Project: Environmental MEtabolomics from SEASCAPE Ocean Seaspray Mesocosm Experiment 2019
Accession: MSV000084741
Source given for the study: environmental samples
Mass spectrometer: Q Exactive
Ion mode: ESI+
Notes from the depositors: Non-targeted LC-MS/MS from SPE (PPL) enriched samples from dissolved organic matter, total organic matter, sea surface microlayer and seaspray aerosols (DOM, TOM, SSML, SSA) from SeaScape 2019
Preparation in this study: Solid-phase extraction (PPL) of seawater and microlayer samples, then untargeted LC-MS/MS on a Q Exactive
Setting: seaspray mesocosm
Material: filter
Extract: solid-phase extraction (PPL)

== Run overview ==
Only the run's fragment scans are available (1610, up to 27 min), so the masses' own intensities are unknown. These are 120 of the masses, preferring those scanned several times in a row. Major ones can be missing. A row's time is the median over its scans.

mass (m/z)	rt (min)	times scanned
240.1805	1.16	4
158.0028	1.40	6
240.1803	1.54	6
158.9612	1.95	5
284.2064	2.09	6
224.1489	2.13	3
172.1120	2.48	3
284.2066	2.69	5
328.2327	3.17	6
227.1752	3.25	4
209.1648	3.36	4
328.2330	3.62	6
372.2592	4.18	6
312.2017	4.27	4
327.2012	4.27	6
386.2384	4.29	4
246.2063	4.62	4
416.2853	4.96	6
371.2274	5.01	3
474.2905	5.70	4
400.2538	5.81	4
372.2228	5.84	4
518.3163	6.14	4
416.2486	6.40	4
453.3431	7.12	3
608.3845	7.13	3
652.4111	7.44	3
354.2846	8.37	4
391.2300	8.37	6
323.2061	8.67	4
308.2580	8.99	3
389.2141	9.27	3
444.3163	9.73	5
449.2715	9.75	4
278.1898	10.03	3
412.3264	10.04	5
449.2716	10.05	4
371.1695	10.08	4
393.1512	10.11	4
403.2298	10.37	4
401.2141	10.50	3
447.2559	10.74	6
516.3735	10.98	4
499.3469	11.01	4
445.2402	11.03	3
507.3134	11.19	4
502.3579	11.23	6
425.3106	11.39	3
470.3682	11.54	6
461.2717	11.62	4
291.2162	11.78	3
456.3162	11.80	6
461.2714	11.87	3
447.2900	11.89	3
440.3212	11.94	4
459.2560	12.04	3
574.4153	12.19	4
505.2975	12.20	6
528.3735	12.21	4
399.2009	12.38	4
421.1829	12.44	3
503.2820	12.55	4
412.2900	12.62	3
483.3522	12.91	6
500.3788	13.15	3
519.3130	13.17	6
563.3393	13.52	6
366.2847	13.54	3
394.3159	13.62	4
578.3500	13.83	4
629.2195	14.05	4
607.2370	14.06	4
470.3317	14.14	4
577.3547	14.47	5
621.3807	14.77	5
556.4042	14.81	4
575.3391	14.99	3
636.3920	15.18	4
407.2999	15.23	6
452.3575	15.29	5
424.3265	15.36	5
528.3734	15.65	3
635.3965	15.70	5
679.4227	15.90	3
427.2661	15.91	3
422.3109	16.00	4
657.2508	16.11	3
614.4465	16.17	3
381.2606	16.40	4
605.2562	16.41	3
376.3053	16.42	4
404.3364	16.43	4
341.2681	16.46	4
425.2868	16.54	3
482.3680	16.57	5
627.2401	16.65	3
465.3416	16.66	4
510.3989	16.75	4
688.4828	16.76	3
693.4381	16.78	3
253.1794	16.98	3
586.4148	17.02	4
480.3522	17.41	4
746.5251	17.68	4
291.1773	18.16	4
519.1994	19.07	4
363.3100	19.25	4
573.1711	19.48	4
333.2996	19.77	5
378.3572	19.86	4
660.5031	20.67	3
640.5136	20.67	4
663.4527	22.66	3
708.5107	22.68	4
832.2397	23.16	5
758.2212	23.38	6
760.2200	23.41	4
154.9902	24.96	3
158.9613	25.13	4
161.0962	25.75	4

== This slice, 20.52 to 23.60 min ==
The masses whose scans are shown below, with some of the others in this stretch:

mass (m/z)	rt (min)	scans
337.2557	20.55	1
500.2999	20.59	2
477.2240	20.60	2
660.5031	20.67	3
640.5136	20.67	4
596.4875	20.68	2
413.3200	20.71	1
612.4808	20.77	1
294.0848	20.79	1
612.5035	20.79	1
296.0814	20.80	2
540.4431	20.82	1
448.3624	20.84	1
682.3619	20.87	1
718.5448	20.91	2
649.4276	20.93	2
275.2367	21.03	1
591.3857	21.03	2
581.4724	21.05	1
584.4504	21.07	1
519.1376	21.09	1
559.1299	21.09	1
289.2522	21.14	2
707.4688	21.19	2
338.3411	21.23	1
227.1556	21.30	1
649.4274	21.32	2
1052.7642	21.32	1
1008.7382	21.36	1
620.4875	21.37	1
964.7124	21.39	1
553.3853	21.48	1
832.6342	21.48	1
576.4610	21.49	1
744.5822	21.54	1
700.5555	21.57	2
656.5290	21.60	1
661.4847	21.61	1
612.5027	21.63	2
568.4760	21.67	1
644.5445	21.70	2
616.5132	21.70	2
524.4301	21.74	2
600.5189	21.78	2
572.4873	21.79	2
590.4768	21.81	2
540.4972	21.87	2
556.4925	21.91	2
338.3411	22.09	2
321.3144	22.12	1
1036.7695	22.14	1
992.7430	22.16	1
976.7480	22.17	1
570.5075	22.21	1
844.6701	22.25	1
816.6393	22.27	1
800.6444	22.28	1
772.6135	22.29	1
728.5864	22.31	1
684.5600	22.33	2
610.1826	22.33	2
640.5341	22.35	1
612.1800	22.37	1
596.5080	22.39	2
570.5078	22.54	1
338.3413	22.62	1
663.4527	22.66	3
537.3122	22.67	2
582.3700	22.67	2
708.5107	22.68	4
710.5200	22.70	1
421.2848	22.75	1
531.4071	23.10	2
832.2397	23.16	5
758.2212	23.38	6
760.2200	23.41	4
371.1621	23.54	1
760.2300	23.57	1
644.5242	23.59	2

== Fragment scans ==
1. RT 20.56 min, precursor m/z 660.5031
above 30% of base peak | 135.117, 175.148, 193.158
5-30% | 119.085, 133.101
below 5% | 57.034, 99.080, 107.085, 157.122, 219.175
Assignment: Low-mass fragments fit 135.117 C10H15+, 133.101 C10H13+, 119.085 C9H11+. Formula candidates: C36H70NO9+, score 0.70. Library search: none.

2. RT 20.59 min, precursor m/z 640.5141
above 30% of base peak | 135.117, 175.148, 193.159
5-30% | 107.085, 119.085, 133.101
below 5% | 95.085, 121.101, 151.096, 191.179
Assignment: Formula candidates: C37H70NO7+, score 0.89. Under C37H70NO7+: peaks explained: 193.159 C13H21O+, 175.148 C13H19+, 135.117 C10H15+, 133.101 C10H13+, 119.085 C9H11+, 107.085 C8H11+. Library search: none.

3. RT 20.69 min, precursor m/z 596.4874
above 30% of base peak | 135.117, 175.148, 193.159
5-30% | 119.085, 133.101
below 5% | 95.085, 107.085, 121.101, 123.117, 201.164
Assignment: Peaks explained: 193.159 C13H21O+, 175.148 C13H19+, 135.117 C10H15+. C35H66NO6+; most likely C35H62O6 as [M+NH4]+. No structure assigned.

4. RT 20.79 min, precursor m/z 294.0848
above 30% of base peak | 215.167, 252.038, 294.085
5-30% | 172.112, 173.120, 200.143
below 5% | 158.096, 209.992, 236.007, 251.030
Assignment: Fragments: 252.038 C12H15BrN+, 200.143 C14H18N+, 172.112 C12H14N+. C15H21BrN+; most likely C15H20BrN as [M+H]+. No structure assigned.

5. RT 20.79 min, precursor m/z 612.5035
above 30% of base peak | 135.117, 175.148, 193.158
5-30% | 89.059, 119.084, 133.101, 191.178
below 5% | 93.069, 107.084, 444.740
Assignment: Tentative composition C32H70NO9+. This spectrum alone may not be enough to confirm it.
Possible structures for C32H66O9 [M+NH4]+ (probability):
CCCCCCCCCCCCCCCCOCCOCCOCCOCCOCCOCCOCCOCCO (0.34)
not listed (0.66)

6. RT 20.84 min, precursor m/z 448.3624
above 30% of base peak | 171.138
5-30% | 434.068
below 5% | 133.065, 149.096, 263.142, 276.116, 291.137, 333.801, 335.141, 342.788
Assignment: Fragment formulas: 171.138 C10H19O2+, 133.065 C9H9O+. C24H50NO6+; most likely C24H46O6 as [M+NH4]+. No structure assigned.

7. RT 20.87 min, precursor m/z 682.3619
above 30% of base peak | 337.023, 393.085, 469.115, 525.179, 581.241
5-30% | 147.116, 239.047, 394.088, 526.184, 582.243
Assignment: Low-mass fragments fit 147.116 C11H15+. No formula scored well. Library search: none.

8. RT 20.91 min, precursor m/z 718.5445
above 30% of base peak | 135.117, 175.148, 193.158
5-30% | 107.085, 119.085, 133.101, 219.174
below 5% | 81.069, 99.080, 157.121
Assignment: Formula candidates: C39H76NO10+, score 0.50. Under C39H76NO10+: fragments: 219.174 C15H23O+, 193.158 C13H21O+, 175.148 C13H19+, 135.117 C10H15+, 133.101 C10H13+, 119.085 C9H11+. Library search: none.

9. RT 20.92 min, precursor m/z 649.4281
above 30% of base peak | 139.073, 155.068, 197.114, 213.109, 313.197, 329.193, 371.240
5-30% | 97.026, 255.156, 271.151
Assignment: Tentative composition C35H62NaO9+.

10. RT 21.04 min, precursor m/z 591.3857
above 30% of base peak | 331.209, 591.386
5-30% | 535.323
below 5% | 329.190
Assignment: Losses from the precursor: C4H8 to 535.323. Assigned product ions: 535.323 C28H48NaO8+, 331.209 C15H32NaO6+. C32H56NaO8+; most likely C32H56O8 as [M+Na]+. No structure assigned.

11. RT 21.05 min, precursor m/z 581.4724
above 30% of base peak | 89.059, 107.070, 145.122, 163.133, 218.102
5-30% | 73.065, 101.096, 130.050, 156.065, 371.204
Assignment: Tentative composition C30H65N2O8+. Another ion of the same compound would help confirm this.

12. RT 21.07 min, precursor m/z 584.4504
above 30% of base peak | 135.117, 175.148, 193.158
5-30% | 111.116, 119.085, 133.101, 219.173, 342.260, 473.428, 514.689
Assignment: Low-mass fragments fit 135.117 C10H15+, 133.101 C10H13+, 119.085 C9H11+, 111.116 C8H15+. No formula scored well. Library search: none.

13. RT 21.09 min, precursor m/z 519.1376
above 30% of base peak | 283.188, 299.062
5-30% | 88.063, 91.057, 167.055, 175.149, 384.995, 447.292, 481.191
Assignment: Likely siloxane background ion. A better scan would help confirm this.

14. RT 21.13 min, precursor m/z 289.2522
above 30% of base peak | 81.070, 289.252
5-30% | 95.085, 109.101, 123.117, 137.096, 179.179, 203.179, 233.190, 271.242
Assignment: Peaks explained: 137.096 C9H13O+, 123.117 C9H15+, 109.101 C8H13+, 81.070 C6H9+. The ion is C20H33O+.

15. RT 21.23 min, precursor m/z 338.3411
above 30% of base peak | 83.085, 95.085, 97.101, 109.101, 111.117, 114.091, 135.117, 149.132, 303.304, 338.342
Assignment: Losses from the precursor: H2O + NH3 to 303.304. Fragment formulas: 303.304 C22H39+, 135.117 C10H15+, 114.091 C6H12NO+, 111.117 C8H15+, 97.101 C7H13+, 83.085 C6H11+. C22H44NO+; most likely C22H43NO as [M+H]+. No structure assigned.

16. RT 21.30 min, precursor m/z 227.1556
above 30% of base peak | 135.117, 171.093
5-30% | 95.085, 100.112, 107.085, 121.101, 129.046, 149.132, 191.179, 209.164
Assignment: Losses from the precursor: HCl to 191.179, C4H8 to 171.093. Fragments: 191.179 C14H23+, 171.093 C10H16Cl+, 135.117 C10H15+, 95.085 C7H11+. Tentative composition C14H24Cl+.

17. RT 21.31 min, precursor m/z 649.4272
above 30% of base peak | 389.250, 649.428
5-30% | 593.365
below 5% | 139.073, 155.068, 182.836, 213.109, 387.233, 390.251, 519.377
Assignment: Losses from the precursor: C4H8 to 593.365. No formula scored well. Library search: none.

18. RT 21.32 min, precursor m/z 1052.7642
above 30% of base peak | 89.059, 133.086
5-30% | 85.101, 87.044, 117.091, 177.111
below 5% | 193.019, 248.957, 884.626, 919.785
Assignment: [M+NH4]+ of C52H106O19; a weak lead is CCCCCCCCCCCCCCCCOCCOCCOCCOCCOCCOCCOCCOCCOCCOCCOCCOCCOCCOCCOCCOCCOCCOCCO or something close to it. Likely class: Organooxygen compounds.

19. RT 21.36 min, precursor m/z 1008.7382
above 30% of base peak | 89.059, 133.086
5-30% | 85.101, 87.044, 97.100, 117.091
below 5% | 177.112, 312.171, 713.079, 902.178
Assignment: [M+NH4]+ of C50H102O18; a weak lead is CCCCCCCCCCCCCCCCOCCOCCOCCOCCOCCOCCOCCOCCOCCOCCOCCOCCOCCOCCOCCOCCOCCO or something close to it.

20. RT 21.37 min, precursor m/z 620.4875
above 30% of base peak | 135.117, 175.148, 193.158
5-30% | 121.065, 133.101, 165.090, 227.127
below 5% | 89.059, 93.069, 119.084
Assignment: Formula candidates: C37H66NO6+, score 0.82. Under C37H66NO6+: assigned ions: 227.127 C12H19O4+, 193.158 C13H21O+, 175.148 C13H19+, 135.117 C10H15+, 133.101 C10H13+, 121.065 C8H9O+. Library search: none.

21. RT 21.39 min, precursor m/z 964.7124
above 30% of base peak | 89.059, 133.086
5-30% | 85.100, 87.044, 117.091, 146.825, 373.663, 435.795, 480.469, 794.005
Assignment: C48H102NO17+; most likely C48H98O17 as [M+NH4]+. No structure assigned. A better scan would help confirm this.

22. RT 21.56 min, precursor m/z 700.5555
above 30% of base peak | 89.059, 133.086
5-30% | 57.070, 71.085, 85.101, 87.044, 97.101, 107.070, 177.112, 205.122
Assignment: Peaks explained: 133.086 C6H13O3+, 89.059 C4H9O2+, 71.085 C5H11+. [M+NH4]+ of C36H74O11; a weak lead is CCCCCCCCCCCCCCCCOCCOCCOCCOCCOCCOCCOCCOCCOCCOCCO or something close to it.

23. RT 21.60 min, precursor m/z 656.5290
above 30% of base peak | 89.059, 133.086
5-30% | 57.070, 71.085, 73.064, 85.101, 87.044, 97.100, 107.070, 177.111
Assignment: Assigned product ions: 85.101 C6H13+, 71.085 C5H11+. Likely CCCCCCCCCCCCCCCCOCCOCCOCCOCCOCCOCCOCCOCCOCCO or a close isomer (C34H70O10, [M+NH4]+).

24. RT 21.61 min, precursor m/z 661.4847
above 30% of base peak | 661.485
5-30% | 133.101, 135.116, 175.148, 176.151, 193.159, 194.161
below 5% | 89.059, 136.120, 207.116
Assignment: Elutes with scan 23, and the two masses fit one molecule, C34H70O10, as [M+NH4]+ there and [M+Na]+ here. [M+Na]+ of C34H70O10; a weak lead is CCCCCCCCCCCCCCCCOCCOCCOCCOCCOCCOCCOCCOCCOCCO or something close to it. Another ion of the same compound would help confirm this.

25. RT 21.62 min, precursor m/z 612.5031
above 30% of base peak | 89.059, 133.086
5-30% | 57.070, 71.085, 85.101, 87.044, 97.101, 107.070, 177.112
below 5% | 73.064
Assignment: Fragments: 107.070 C4H11O3+, 97.101 C7H13+, 87.044 C4H7O2+, 85.101 C6H13+, 71.085 C5H11+, 57.070 C4H9+. [M+NH4]+ of C32H66O9; a weak lead is CCCCCCCCCCCCCCCCOCCOCCOCCOCCOCCOCCOCCOCCO or something close to it.

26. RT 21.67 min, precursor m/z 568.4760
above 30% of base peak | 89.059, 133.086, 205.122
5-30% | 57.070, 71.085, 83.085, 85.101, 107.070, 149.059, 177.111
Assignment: [M+NH4]+ of C30H62O8; a weak lead is CCCCCCCCCCCCCCCCOCCOCCOCCOCCOCCOCCOCCO or something close to it. Likely class: Organooxygen compounds.

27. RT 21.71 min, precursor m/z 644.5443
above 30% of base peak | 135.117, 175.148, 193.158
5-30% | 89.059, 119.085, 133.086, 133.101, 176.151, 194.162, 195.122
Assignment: Low-mass fragments fit 135.117 C10H15+, 133.101 C10H13+, 119.085 C9H11+, 89.059 C4H9O2+. Formula candidates: C37H74NO7+, score 0.67. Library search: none.

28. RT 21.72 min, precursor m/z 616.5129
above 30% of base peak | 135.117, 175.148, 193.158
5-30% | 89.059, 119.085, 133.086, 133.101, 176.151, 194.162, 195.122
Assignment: Low-mass fragments fit 135.117 C10H15+, 133.101 C10H13+, 119.085 C9H11+, 89.059 C4H9O2+. Formula candidates: C35H70NO7+, score 0.52. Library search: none.

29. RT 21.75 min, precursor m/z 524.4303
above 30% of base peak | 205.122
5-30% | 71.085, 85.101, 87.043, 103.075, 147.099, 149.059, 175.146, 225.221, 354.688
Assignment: Tentative composition C31H58NO5+.

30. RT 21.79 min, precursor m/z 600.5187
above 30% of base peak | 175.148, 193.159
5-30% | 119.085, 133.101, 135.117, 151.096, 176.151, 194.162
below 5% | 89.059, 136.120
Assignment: Formula candidates: C35H70NO6+, score 0.88. If right, neutral C35H66O6, [M+NH4]+. Under C35H70NO6+: peaks explained: 193.159 C13H21O+, 175.148 C13H19+. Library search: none.

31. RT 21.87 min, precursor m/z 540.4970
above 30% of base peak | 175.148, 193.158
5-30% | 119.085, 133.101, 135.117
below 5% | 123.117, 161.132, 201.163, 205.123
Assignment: Assigned product ions: 193.158 C13H21O+, 175.148 C13H19+. C33H66NO4+; most likely C33H62O4 as [M+NH4]+. No structure assigned.

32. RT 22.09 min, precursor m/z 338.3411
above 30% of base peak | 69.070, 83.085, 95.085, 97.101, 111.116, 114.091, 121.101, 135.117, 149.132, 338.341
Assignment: Fragment formulas: 135.117 C10H15+, 97.101 C7H13+, 83.085 C6H11+. C22H44NO+; most likely C22H43NO as [M+H]+. No structure assigned.

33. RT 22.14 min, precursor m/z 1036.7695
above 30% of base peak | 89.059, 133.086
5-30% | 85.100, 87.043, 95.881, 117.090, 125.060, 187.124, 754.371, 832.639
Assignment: C52H110NO18+; most likely C52H106O18 as [M+NH4]+. No structure assigned. A better scan would help confirm this.
Possible structures for C52H106O18 [M+NH4]+ (probability):
CCCCCCCCCCCCCCCCCCOCCOCCOCCOCCOCCOCCOCCOCCOCCOCCOCCOCCOCCOCCOCCOCCOCCO (0.35)
not listed (0.65)

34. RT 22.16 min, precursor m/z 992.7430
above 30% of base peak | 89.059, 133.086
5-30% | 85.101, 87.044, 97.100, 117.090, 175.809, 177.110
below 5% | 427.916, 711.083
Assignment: Assigned product ions: 133.086 C6H13O3+, 89.059 C4H9O2+. [M+NH4]+ of C50H102O17; a weak lead is CCCCCCCCCCCCCCCCCCOCCOCCOCCOCCOCCOCCOCCOCCOCCOCCOCCOCCOCCOCCOCCOCCO or something close to it.

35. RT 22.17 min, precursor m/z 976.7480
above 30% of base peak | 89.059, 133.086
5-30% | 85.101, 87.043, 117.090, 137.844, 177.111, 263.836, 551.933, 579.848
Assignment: Low-mass fragments fit 133.086 C6H13O3+, 89.059 C4H9O2+, 85.101 C6H13+. No formula scored well. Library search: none.

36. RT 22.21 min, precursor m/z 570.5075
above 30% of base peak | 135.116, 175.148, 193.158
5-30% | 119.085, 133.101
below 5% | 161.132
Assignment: Low-mass fragments fit 135.116 C10H15+, 133.101 C10H13+, 119.085 C9H11+. Formula candidates: C34H68NO5+, score 0.81. If right, neutral C34H64O5, [M+NH4]+. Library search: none.

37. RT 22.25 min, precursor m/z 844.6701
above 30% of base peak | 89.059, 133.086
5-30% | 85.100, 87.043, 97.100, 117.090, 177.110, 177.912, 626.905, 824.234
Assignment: Peaks explained: 97.100 C7H13+, 87.043 C4H7O2+, 85.100 C6H13+. [M+NH4]+ of C44H90O13; a weak lead is CCCCCCCCCCOCCOCCOCCOCCOCCOCCOCCOCCOCCOCCOCCOCCOCCCCCCCCCC or something close to it.
Possible structures for C44H90O13 [M+NH4]+ (probability):
CCCCCCCCCCOCCOCCOCCOCCOCCOCCOCCOCCOCCOCCOCCOCCOCCCCCCCCCC (0.34)
CCCCCCCCCCCCOCCOCCOCCOCCOCCOCCOCCOCCOCCOCCOCCOCCOCCCCCCCC (0.19)
CCCCCCCCCCCCCOCCOCCOCCOCCOCCOCCOCCOCCOCCOCCOCCOCCOCCCCCCC (0.05)
CCCCCCCCCCCCCCCOCCOCCOCCOCCOCCOCCOCCOCCOCCOCCOCCOCCOCCCCC (0.04)
not listed (0.38)

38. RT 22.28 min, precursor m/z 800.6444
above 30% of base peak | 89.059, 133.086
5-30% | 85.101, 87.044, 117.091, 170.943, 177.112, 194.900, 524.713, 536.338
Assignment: C42H90NO12+; most likely C42H86O12 as [M+NH4]+. No structure assigned.

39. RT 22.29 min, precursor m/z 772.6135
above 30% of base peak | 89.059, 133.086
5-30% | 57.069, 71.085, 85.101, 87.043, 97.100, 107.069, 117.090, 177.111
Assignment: [M+NH4]+ of C40H82O12; a weak lead is CCCCCCCCCCCCCCCCCCOCCOCCOCCOCCOCCOCCOCCOCCOCCOCCOCCO or something close to it.

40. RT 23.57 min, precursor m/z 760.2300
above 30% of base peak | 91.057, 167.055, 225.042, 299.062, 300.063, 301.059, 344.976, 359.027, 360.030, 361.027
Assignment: No formula scored well. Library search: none.

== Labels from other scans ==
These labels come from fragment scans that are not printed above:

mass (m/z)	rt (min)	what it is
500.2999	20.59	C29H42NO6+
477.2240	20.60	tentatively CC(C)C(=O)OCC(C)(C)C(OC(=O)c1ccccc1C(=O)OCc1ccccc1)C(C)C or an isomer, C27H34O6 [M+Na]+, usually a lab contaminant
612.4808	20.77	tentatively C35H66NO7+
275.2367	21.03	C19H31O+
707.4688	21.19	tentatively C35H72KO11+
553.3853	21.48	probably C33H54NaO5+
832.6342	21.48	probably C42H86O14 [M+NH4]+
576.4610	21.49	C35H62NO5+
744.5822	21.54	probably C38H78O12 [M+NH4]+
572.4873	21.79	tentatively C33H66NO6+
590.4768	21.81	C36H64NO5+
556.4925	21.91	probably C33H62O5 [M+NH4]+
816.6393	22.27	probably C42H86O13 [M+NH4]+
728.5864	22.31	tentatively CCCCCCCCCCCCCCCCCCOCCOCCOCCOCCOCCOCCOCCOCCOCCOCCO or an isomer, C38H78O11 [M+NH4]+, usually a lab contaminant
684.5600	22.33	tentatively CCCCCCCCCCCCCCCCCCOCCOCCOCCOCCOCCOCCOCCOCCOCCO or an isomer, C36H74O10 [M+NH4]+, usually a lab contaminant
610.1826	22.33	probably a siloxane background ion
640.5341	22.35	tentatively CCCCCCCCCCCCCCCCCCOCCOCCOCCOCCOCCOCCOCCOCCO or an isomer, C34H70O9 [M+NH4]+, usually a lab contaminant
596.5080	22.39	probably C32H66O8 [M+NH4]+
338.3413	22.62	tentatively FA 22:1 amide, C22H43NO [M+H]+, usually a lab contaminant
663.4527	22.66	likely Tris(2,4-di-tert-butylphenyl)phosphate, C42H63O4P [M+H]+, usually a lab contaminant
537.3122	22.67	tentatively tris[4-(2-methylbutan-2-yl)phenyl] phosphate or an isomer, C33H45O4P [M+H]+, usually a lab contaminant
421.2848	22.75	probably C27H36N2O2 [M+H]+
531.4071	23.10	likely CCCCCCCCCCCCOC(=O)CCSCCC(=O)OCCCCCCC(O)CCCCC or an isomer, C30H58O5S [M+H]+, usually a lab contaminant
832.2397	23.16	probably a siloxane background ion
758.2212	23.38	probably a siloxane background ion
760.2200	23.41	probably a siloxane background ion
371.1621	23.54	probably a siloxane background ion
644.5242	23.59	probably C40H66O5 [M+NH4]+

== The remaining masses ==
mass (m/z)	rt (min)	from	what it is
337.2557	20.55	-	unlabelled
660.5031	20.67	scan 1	unlabelled
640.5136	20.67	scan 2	unlabelled
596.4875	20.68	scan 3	probably C35H62O6 [M+NH4]+
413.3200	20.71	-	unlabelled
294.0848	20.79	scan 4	probably C15H20BrN [M+H]+
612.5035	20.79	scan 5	tentatively C32H70NO9+
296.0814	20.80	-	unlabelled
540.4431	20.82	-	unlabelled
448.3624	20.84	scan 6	probably C24H46O6 [M+NH4]+
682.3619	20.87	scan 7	unlabelled
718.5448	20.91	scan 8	unlabelled
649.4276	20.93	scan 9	tentatively C35H62NaO9+
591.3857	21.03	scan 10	probably C32H56O8 [M+Na]+
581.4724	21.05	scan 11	tentatively C30H65N2O8+
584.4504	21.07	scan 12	unlabelled
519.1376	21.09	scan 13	probably a siloxane background ion
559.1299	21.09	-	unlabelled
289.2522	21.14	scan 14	C20H33O+
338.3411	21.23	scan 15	probably C22H43NO [M+H]+
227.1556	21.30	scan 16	tentatively C14H24Cl+
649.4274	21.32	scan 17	unlabelled
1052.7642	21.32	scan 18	tentatively CCCCCCCCCCCCCCCCOCCOCCOCCOCCOCCOCCOCCOCCOCCOCCOCCOCCOCCOCCOCCOCCOCCOCCO or an isomer, C52H106O19 [M+NH4]+, usually a lab contaminant
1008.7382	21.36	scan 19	tentatively CCCCCCCCCCCCCCCCOCCOCCOCCOCCOCCOCCOCCOCCOCCOCCOCCOCCOCCOCCOCCOCCOCCO or an isomer, C50H102O18 [M+NH4]+, usually a lab contaminant
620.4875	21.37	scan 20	unlabelled
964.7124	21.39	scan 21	probably C48H98O17 [M+NH4]+
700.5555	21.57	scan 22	tentatively CCCCCCCCCCCCCCCCOCCOCCOCCOCCOCCOCCOCCOCCOCCOCCO or an isomer, C36H74O11 [M+NH4]+, usually a lab contaminant
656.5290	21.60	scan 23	likely CCCCCCCCCCCCCCCCOCCOCCOCCOCCOCCOCCOCCOCCOCCO or an isomer, C34H70O10 [M+NH4]+, usually a lab contaminant
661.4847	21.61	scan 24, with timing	probably [M+Na]+ of the molecule that gives 656.5290 (likely CCCCCCCCCCCCCCCCOCCOCCOCCOCCOCCOCCOCCOCCOCCO or an isomer), usually a lab contaminant
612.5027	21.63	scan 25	tentatively CCCCCCCCCCCCCCCCOCCOCCOCCOCCOCCOCCOCCOCCO or an isomer, C32H66O9 [M+NH4]+, usually a lab contaminant
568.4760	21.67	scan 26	tentatively CCCCCCCCCCCCCCCCOCCOCCOCCOCCOCCOCCOCCO or an isomer, C30H62O8 [M+NH4]+, usually a lab contaminant
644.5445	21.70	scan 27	unlabelled
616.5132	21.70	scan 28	unlabelled
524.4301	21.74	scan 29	tentatively C31H58NO5+
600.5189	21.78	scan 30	unlabelled
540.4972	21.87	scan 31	probably C33H62O4 [M+NH4]+
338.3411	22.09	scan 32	probably C22H43NO [M+H]+
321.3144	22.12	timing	probably [M+H-NH3]+ of the molecule that gives 338.3411 (C22H43NO)
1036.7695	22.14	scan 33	probably C52H106O18 [M+NH4]+
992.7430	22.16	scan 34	tentatively CCCCCCCCCCCCCCCCCCOCCOCCOCCOCCOCCOCCOCCOCCOCCOCCOCCOCCOCCOCCOCCOCCO or an isomer, C50H102O17 [M+NH4]+, usually a lab contaminant
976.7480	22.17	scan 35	unlabelled
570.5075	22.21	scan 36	unlabelled
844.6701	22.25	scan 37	tentatively CCCCCCCCCCOCCOCCOCCOCCOCCOCCOCCOCCOCCOCCOCCOCCOCCCCCCCCCC or an isomer, C44H90O13 [M+NH4]+, usually a lab contaminant
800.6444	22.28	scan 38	probably C42H86O12 [M+NH4]+
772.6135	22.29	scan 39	tentatively CCCCCCCCCCCCCCCCCCOCCOCCOCCOCCOCCOCCOCCOCCOCCOCCOCCO or an isomer, C40H82O12 [M+NH4]+, usually a lab contaminant
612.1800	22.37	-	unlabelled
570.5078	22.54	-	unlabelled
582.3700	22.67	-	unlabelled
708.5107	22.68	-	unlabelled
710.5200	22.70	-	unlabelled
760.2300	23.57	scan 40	unlabelled

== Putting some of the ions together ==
- At 21.60 min, 2 masses probably come from one molecule, likely CCCCCCCCCCCCCCCCOCCOCCOCCOCCOCCOCCOCCOCCOCCO or an isomer (C34H70O10), usually a lab contaminant: 656.5290 [M+NH4]+ and 661.4847 [M+Na]+.
- At 22.09 min, 2 masses probably come from one molecule, C22H43NO: 338.3411 [M+H]+ and 321.3144 [M+H-NH3]+.